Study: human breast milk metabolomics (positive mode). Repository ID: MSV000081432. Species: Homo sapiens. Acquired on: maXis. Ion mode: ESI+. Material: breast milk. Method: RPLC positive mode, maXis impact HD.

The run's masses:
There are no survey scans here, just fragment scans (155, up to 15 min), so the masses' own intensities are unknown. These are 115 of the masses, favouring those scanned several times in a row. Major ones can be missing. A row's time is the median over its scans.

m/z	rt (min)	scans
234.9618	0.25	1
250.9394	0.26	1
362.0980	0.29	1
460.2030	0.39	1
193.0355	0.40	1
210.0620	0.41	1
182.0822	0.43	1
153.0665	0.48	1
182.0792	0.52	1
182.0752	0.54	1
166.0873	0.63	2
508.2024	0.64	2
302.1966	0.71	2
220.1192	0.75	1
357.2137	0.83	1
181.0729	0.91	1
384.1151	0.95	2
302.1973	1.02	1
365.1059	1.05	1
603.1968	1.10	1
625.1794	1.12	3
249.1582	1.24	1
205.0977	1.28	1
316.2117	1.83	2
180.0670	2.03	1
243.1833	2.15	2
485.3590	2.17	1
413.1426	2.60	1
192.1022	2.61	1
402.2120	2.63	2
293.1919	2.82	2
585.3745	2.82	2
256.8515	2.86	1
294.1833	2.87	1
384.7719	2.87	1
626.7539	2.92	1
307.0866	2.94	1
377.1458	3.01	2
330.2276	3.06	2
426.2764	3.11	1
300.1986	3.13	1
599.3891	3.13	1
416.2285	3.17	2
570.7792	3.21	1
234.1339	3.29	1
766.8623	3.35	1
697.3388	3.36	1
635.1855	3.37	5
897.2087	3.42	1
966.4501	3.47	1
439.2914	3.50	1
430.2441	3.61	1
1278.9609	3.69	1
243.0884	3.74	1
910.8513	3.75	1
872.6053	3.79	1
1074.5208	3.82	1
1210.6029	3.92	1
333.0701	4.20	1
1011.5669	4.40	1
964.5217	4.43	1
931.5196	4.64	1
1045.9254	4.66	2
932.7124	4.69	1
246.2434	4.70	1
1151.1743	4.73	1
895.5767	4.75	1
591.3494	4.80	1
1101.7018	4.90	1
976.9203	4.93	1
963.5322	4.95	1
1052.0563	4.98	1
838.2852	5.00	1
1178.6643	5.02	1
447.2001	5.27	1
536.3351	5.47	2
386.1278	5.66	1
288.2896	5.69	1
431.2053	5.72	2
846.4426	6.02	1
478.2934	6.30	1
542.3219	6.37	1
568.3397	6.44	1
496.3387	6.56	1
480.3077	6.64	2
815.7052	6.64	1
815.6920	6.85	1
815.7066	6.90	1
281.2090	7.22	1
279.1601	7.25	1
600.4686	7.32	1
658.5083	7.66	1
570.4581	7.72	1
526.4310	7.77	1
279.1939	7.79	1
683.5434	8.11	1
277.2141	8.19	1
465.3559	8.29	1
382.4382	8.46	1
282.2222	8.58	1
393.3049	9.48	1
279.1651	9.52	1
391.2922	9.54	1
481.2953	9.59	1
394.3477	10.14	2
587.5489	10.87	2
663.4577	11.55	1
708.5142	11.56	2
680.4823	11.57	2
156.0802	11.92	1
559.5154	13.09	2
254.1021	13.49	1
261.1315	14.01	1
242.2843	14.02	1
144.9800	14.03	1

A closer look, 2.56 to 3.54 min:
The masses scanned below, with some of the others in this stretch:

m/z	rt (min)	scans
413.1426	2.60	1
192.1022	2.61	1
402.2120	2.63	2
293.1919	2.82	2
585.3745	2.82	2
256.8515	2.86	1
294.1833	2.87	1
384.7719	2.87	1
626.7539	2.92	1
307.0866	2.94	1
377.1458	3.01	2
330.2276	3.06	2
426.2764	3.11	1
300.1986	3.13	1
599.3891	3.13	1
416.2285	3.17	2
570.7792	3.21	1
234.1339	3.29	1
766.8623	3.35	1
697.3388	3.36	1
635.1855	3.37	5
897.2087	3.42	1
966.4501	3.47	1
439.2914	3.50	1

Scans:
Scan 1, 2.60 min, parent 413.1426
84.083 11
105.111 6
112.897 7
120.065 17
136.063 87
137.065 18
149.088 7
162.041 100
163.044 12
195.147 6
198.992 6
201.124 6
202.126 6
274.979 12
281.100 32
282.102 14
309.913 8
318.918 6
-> C15H20N6O8, [M+H]+: N6-Threonylcarbamoyladenosine or an isomer (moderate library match). CC(O)C(NC(=O)Nc1ncnc2c1ncn2C1OC(CO)C(O)C1O)C(=O)O. Belongs to Nucleosides, nucleotides, and analogues > Purine nucleosides.
Assigned peaks: 120.065: C4H10NO3+ | 136.063: C5H6N5+ | 281.100: C10H13N6O4+ (loss of C5H8O4)

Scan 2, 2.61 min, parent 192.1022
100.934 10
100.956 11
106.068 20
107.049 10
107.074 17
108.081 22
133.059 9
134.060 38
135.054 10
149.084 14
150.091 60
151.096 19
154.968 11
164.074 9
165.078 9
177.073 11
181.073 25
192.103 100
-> Ion formula C11H14NO2+; adduct and structure open. Confidence 1.00.
Assigned peaks: 107.049: C7H7O+ (loss of C4H7NO) | 108.081: C7H10N+ (loss of C4H4O2) | 134.060: C8H8NO+ (loss of C3H6O) | 150.091: C9H12NO+ (loss of C2H2O) | 192.103: precursor

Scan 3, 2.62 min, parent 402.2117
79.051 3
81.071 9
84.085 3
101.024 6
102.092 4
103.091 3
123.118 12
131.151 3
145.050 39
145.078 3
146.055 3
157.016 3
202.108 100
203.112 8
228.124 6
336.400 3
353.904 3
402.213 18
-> Likely formula C19H31NO8 ([M+H]+, ion C19H32NO8+). Confidence 0.94. Class: Carboxylic acids and derivatives.
Ranked candidates for C19H31NO8 [M+H]+: 0.22 CC1(C)CC(OC(=O)CCC(=O)O)CC(C)(C)N1CCOC(=O)CCC(=O)O (in silico) | 0.78 none of these
Assigned peaks: 81.071: C6H9+ | 101.024: C4H5O3+ | 102.092: C5H12NO+ | 123.118: C9H15+ | 145.050: C6H9O4+ | 202.108: C9H16NO4+ | 228.124: C11H18NO4+ (loss of C8H14O4) | 402.213: precursor

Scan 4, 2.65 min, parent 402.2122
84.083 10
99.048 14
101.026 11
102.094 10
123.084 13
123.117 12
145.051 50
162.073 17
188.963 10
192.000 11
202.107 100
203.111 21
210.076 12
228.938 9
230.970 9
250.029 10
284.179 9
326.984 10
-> Likely formula C19H31NO8 ([M+H]+, ion C19H32NO8+). Confidence 0.92. Class: Carboxylic acids and derivatives. This scan alone may not settle the call.
Ranked candidates for C19H31NO8 [M+H]+: 0.20 CC1(C)CC(OC(=O)CCC(=O)O)CC(C)(C)N1CCOC(=O)CCC(=O)O (in silico) | 0.80 none of these
Assigned peaks: 123.117: C9H15+ | 145.051: C6H9O4+ | 202.107: C9H16NO4+ | 210.076: C10H12NO4+ (loss of C9H20O4)

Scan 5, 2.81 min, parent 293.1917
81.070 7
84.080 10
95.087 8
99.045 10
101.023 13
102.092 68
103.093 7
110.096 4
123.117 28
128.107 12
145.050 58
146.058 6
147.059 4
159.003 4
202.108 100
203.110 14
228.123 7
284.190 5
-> Low-mass fragments fit 95.087 C7H11+, 84.080 C5H10N+.

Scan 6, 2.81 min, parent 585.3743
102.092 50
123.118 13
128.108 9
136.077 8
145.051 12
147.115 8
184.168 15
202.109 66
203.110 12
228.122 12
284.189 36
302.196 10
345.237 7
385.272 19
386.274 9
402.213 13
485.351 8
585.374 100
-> Tentative composition C30H53N2O9+. Confidence 0.74.
Assigned peaks: 102.092: C5H12NO+ | 123.118: C9H15+ | 128.108: C7H14NO+ | 136.077: C8H10NO+ | 145.051: C6H9O4+ | 202.109: C9H16NO4+ | 228.122: C11H18NO4+ | 302.196: C15H28NO5+ | 345.237: C17H33N2O5+ | 385.272: C20H37N2O5+ | 402.213: C19H32NO8+ (loss of C11H21NO) | 485.351: C27H49O7+ (loss of C3H4N2O2) | 585.374: precursor

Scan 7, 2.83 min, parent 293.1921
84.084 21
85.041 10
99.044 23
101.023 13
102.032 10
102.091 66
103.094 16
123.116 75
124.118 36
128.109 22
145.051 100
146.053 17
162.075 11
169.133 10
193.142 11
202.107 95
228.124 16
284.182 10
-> Low-mass fragments fit 85.041 C3H5N2O+.

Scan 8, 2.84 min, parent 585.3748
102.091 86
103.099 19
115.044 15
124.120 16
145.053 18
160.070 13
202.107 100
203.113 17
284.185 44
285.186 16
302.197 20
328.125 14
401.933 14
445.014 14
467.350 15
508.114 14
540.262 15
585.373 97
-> Tentative composition C30H53N2O9+. This scan alone may not settle the call. Confidence 0.73.
Assigned peaks: 102.091: C5H12NO+ | 202.107: C9H16NO4+ | 284.185: C15H26NO4+ | 302.197: C15H28NO5+ | 467.350: C26H47N2O5+ (loss of C4H6O4) | 585.373: precursor

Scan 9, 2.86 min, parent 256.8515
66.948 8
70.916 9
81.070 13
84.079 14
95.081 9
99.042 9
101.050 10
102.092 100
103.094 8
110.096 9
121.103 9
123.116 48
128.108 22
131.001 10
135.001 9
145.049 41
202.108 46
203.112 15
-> Unassigned.

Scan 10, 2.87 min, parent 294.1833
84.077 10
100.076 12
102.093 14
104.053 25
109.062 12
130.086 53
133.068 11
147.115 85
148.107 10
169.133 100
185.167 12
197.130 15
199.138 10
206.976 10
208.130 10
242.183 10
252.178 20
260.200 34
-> Low-mass fragments fit 148.107 C5H14N3O2+.

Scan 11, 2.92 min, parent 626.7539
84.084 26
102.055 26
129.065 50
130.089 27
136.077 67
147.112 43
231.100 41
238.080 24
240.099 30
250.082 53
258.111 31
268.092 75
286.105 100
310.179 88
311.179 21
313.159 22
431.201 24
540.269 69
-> Low-mass fragments fit 147.112 C6H15N2O2+, 102.055 C4H8NO2+.

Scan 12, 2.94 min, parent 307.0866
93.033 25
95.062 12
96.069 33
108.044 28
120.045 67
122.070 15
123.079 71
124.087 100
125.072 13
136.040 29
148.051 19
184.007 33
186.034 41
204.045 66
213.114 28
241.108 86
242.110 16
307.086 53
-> Likely Cc1cc(C)nc(NS(=O)(=O)c2ccc(NC=O)cc2)n1 (C13H14N4O3S, [M+H]+). Confidence 0.71. Class: Benzene and substituted derivatives.
Ranked candidates for C13H14N4O3S [M+H]+: 0.71 Cc1cc(C)nc(NS(=O)(=O)c2ccc(NC=O)cc2)n1 | 0.29 none of these
Assigned peaks: 93.033: C6H5O+ | 108.044: C6H6NO+ (loss of C7H9N3O2S) | 120.045: C7H6NO+ (loss of C6H9N3O2S) | 122.070: C6H8N3+ (loss of C7H7NO3S) | 124.087: C6H10N3+ (loss of C7H5NO3S) | 125.072: C6H9N2O+ (loss of C7H6N2O2S) | 136.040: C7H6NO2+ (loss of C6H9N3OS) | 148.051: C7H6N3O+ (loss of C6H9NO2S) | 184.007: C7H6NO3S+ (loss of C6H9N3) | 186.034: C6H8N3O2S+ (loss of C7H7NO) | 204.045: C6H10N3O3S+ (loss of C7H5N) | 213.114: C12H13N4+ (loss of CH2O3S) | 241.108: C13H13N4O+ (loss of H2O2S) | 307.086: precursor

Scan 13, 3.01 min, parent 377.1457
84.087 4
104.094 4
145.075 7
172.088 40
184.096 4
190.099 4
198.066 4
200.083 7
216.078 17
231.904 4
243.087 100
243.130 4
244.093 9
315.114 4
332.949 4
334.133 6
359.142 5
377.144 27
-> Likely Riboflavin, Cc1cc2nc3c(=O)[nH]c(=O)nc-3n(CC(O)C(O)C(O)CO)c2cc1C (C17H20N4O6, [M+H]+). Confidence 0.90.
Ranked candidates for C17H20N4O6 [M+H]+: 0.90 Riboflavin, Cc1cc2nc3c(=O)[nH]c(=O)nc-3n(CC(O)C(O)C(O)CO)c2cc1C | 0.10 none of these
Assigned peaks: 172.088: C10H10N3+ | 198.066: C11H8N3O+ (loss of C6H13NO5) | 200.083: C11H10N3O+ (loss of C6H11NO5) | 216.078: C11H10N3O2+ (loss of C6H11NO4) | 377.144: precursor

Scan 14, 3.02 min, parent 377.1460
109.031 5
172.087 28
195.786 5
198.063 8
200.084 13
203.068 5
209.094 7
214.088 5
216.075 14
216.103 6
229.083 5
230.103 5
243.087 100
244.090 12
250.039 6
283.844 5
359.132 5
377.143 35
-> Likely Riboflavin, Cc1cc2nc3c(=O)[nH]c(=O)nc-3n(CC(O)C(O)C(O)CO)c2cc1C (C17H20N4O6, [M+H]+). Confidence 0.74. Class: Pteridines and derivatives.
Ranked candidates for C17H20N4O6 [M+H]+: 0.74 Riboflavin, Cc1cc2nc3c(=O)[nH]c(=O)nc-3n(CC(O)C(O)C(O)CO)c2cc1C | 0.08 Cc1cc2nc(-c3nnco3)c(=O)n(CC(O)C(O)C(O)CO)c2cc1C | 0.05 Cc1cc2nc3[nH]c(=O)n(CC(O)C(O)C(O)CO)c(=O)c3nc2cc1C | 0.03 Cc1cc2nc3c(=O)[nH]c(=O)[nH]c3nc2cc1CCC(O)C(O)C(O)CO | 0.10 none of these
Assigned peaks: 172.087: C10H10N3+ | 203.068: C7H11N2O5+ (loss of C10H10N2O) | 214.088: C13H12NO2+ (loss of C4H9N3O4) | 216.103: C13H14NO2+ (loss of C4H7N3O4) | 229.083: C9H13N2O5+ (loss of C8H8N2O) | 230.103: C10H16NO5+ (loss of C7H5N3O) | 359.132: C17H19N4O5+ (loss of H2O) | 377.143: precursor

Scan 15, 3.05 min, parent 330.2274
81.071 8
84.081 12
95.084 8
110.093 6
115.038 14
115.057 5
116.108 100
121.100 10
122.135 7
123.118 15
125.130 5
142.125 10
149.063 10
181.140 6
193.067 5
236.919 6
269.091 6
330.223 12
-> Likely formula C17H31NO5 ([M+H]+, ion C17H32NO5+). Confidence 0.88. Class: Fatty Acyls. This scan alone may not settle the call.
Ranked candidates for C17H31NO5 [M+H]+: 0.08 COCCN1C(C)(C)CC(OC(=O)CCCC(=O)O)CC1(C)C (in silico) | 0.06 COCCN1C(C)(C)CC(OC(=O)CCC(=O)OC)CC1(C)C (in silico) | 0.86 none of these
Assigned peaks: 81.071: C6H9+ | 84.081: C5H10N+ | 95.084: C7H11+ | 115.038: C5H7O3+ | 116.108: C6H14NO+ | 121.100: C9H13+ | 123.118: C9H15+

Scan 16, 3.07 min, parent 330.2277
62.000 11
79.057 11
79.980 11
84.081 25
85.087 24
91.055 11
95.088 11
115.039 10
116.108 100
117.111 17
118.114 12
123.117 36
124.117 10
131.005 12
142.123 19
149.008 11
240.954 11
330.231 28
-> Tentative composition C17H32NO5+. Confidence 0.66.
Assigned peaks: 84.081: C5H10N+ | 91.055: C7H7+ | 115.039: C5H7O3+ | 116.108: C6H14NO+ | 123.117: C9H15+ | 142.123: C8H16NO+ (loss of C9H16O4) | 330.231: precursor

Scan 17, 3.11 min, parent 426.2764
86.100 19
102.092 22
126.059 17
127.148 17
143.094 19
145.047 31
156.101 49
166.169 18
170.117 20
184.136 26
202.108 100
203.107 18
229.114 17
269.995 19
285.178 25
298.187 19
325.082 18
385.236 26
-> Low-mass fragments fit 127.148 C9H19+.

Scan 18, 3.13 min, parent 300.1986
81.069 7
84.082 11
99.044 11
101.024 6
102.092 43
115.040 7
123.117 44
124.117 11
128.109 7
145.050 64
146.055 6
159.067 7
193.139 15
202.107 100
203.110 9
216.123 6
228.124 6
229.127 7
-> Likely magnesium adduct ion: MgC12H31NO4Na+. Confidence 0.56.

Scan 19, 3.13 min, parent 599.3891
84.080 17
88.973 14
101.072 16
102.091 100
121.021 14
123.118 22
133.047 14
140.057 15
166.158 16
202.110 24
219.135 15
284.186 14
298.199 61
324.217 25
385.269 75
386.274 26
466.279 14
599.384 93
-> Low-mass fragments fit 123.118 C9H15+, 101.072 C4H9N2O+, 84.080 C5H10N+. Often a marker: 84.080 (lysine or pipecolate immonium); isomers are possible.

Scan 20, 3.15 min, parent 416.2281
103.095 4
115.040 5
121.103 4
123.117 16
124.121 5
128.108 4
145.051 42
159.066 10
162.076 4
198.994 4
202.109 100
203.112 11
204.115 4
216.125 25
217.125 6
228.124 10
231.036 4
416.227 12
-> Likely formula C20H33NO8 ([M+H]+, ion C20H34NO8+). Confidence 0.90.
Ranked candidates for C20H33NO8 [M+H]+: 0.21 COC(=O)CCC(=O)OC1CC(C)(C)N(CCOC(=O)CCC(=O)O)C(C)(C)C1 (in silico) | 0.79 none of these
Assigned peaks: 115.040: C5H7O3+ | 123.117: C9H15+ | 145.051: C6H9O4+ | 159.066: C7H11O4+ | 202.109: C9H16NO4+ | 216.125: C10H18NO4+ | 217.125: C14H17O2+ | 228.124: C11H18NO4+ (loss of C9H16O4) | 416.227: precursor

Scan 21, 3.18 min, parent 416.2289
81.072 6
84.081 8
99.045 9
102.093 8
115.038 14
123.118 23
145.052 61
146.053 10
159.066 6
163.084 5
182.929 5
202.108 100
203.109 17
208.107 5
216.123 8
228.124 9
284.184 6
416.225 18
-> Likely formula C20H33NO8 ([M+H]+, ion C20H34NO8+). Confidence 0.79.
Ranked candidates for C20H33NO8 [M+H]+: 0.18 COC(=O)CCC(=O)OC1CC(C)(C)N(CCOC(=O)CCC(=O)O)C(C)(C)C1 (in silico) | 0.82 none of these
Assigned peaks: 84.081: C5H10N+ | 99.045: C5H7O2+ | 102.093: C5H12NO+ | 115.038: C5H7O3+ | 123.118: C9H15+ | 159.066: C7H11O4+ | 202.108: C9H16NO4+ | 216.123: C10H18NO4+ | 228.124: C11H18NO4+ (loss of C9H16O4) | 284.184: C15H26NO4+ (loss of C5H8O4) | 416.225: precursor

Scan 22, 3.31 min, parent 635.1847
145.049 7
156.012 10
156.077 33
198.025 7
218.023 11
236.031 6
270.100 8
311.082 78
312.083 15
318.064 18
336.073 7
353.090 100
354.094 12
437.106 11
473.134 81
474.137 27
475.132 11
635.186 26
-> [M+H]+ of C24H34N4O14S; probably COc1cc(NS(=O)(=O)c2ccc(NC3OC(CO)C(OC4OC(CO)C(O)C(O)C4O)C(O)C3O)cc2)nc(OC)n1 or a near isomer. Confidence 0.72.
Assigned peaks: 156.012: C6H6NO2S+ | 156.077: C6H10N3O2+ | 198.025: C4H8NO8+ | 236.031: C9H6N3O5+ | 311.082: C12H15N4O4S+ | 473.134: C18H25N4O9S+ (loss of C6H10O5) | 635.186: precursor

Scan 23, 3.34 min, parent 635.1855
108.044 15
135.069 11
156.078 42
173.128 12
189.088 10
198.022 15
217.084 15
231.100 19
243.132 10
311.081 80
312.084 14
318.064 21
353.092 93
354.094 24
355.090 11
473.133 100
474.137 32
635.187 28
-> [M+H]+ of C24H34N4O14S; probably COc1cc(NS(=O)(=O)c2ccc(NC3OC(CO)C(OC4OC(CO)C(O)C(O)C4O)C(O)C3O)cc2)nc(OC)n1 or a near isomer. Confidence 0.71.
Assigned peaks: 108.044: C6H6NO+ | 156.078: C6H10N3O2+ | 173.128: C8H17N2O2+ | 189.088: C7H13N2O4+ | 198.022: C8H8NO3S+ | 311.081: C12H15N4O4S+ | 635.187: precursor

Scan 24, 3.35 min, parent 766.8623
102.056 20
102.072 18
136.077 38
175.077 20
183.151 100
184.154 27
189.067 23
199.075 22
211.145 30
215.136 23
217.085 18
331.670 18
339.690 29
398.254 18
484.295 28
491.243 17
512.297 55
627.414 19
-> Low-mass fragments fit 102.056 C4H8NO2+.

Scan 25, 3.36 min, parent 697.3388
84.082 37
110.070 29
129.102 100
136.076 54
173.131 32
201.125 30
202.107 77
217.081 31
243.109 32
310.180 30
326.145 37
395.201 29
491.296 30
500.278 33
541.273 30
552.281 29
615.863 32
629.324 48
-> Low-mass fragments fit 84.082 C5H10N+. Often a marker: 84.082 (lysine or pipecolate immonium); isomers are possible.

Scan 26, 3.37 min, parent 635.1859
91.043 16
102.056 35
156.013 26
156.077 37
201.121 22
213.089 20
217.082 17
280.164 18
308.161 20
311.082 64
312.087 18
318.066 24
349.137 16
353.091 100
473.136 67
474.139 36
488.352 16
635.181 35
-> Tentatively COc1cc(NS(=O)(=O)c2ccc(NC3OC(CO)C(OC4OC(CO)C(O)C(O)C4O)C(O)C3O)cc2)nc(OC)n1 or a related isomer (C24H34N4O14S, [M+H]+). This scan alone may not settle the call. Confidence 0.69.
Assigned peaks: 102.056: C4H8NO2+ | 156.077: C6H10N3O2+ | 217.082: C8H13N2O5+ | 308.161: C15H22N3O4+ | 635.181: precursor

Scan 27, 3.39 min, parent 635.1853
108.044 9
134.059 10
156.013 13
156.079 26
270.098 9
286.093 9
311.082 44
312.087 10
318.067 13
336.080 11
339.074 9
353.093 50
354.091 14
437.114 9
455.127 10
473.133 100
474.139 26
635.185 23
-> [M+H]+ of C24H34N4O14S; probably COc1cc(NS(=O)(=O)c2ccc(NC3OC(CO)C(OC4OC(CO)C(O)C(O)C4O)C(O)C3O)cc2)nc(OC)n1 or a near isomer. Confidence 0.71.
Assigned peaks: 108.044: C6H6NO+ | 134.059: C8H8NO+ | 311.082: C12H15N4O4S+ | 635.185: precursor

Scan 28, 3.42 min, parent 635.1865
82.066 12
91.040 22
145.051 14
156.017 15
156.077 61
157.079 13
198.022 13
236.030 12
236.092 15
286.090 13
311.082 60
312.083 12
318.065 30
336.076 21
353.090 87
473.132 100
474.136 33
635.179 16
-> [M+H]+ of C24H34N4O14S; probably COc1cc(NS(=O)(=O)c2ccc(NC3OC(CO)C(OC4OC(CO)C(O)C(O)C4O)C(O)C3O)cc2)nc(OC)n1 or a near isomer. Confidence 0.70.
Assigned peaks: 82.066: C5H8N+ | 91.040: C3H7O3+ | 156.077: C6H10N3O2+ | 198.022: C8H8NO3S+ | 236.092: C12H14NO4+

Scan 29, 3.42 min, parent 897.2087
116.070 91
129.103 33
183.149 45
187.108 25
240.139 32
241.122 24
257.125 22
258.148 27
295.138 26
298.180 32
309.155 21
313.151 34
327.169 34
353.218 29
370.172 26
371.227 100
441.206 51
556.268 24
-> Low-mass fragments fit 116.070 C5H10NO2+.

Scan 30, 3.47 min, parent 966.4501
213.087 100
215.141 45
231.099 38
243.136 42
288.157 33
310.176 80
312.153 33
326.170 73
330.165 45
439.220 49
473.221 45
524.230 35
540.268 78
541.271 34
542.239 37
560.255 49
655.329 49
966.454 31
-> Not annotated.

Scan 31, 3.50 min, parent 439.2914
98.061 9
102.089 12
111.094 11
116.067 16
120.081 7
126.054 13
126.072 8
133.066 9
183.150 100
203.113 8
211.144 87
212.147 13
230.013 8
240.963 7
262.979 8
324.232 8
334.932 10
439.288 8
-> Likely formula C22H38N4O5 ([M+H]+, ion C22H39N4O5+). Confidence 0.90. Class: Polypeptides. This scan alone may not settle the call.
Assigned peaks: 98.061: C5H8NO+ | 111.094: C6H11N2+ | 120.081: C8H10N+ | 126.054: C6H8NO2+ | 133.066: C9H9O+ | 183.150: C10H19N2O+ | 203.113: C7H15N4O3+ | 211.144: C11H19N2O2+ | 439.288: precursor

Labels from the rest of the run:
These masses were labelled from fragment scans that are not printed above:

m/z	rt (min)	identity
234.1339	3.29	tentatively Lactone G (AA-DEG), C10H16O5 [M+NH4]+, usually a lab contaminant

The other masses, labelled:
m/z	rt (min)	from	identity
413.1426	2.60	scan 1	tentatively N6-Threonylcarbamoyladenosine or an isomer, C15H20N6O8 [M+H]+
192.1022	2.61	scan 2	C11H14NO2+
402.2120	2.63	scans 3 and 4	probably C19H31NO8 [M+H]+
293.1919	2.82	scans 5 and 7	unknown
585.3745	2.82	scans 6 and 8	tentatively C30H53N2O9+
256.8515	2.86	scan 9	unknown
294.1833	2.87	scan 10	unknown
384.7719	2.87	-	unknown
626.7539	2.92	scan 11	unknown
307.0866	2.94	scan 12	likely Cc1cc(C)nc(NS(=O)(=O)c2ccc(NC=O)cc2)n1, C13H14N4O3S [M+H]+
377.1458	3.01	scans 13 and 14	likely Riboflavin, C17H20N4O6 [M+H]+
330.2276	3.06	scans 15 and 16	probably C17H31NO5 [M+H]+
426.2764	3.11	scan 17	unknown
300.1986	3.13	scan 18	probably a magnesium adduct ion
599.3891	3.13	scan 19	unknown
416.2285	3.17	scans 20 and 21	probably C20H33NO8 [M+H]+
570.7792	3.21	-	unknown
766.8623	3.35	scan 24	unknown
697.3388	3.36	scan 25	unknown
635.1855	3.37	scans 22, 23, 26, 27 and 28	likely COc1cc(NS(=O)(=O)c2ccc(NC3OC(CO)C(OC4OC(CO)C(O)C(O)C4O)C(O)C3O)cc2)nc(OC)n1 or an isomer, C24H34N4O14S [M+H]+
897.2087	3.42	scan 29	unknown
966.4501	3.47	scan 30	unknown
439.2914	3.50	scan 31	probably C22H38N4O5 [M+H]+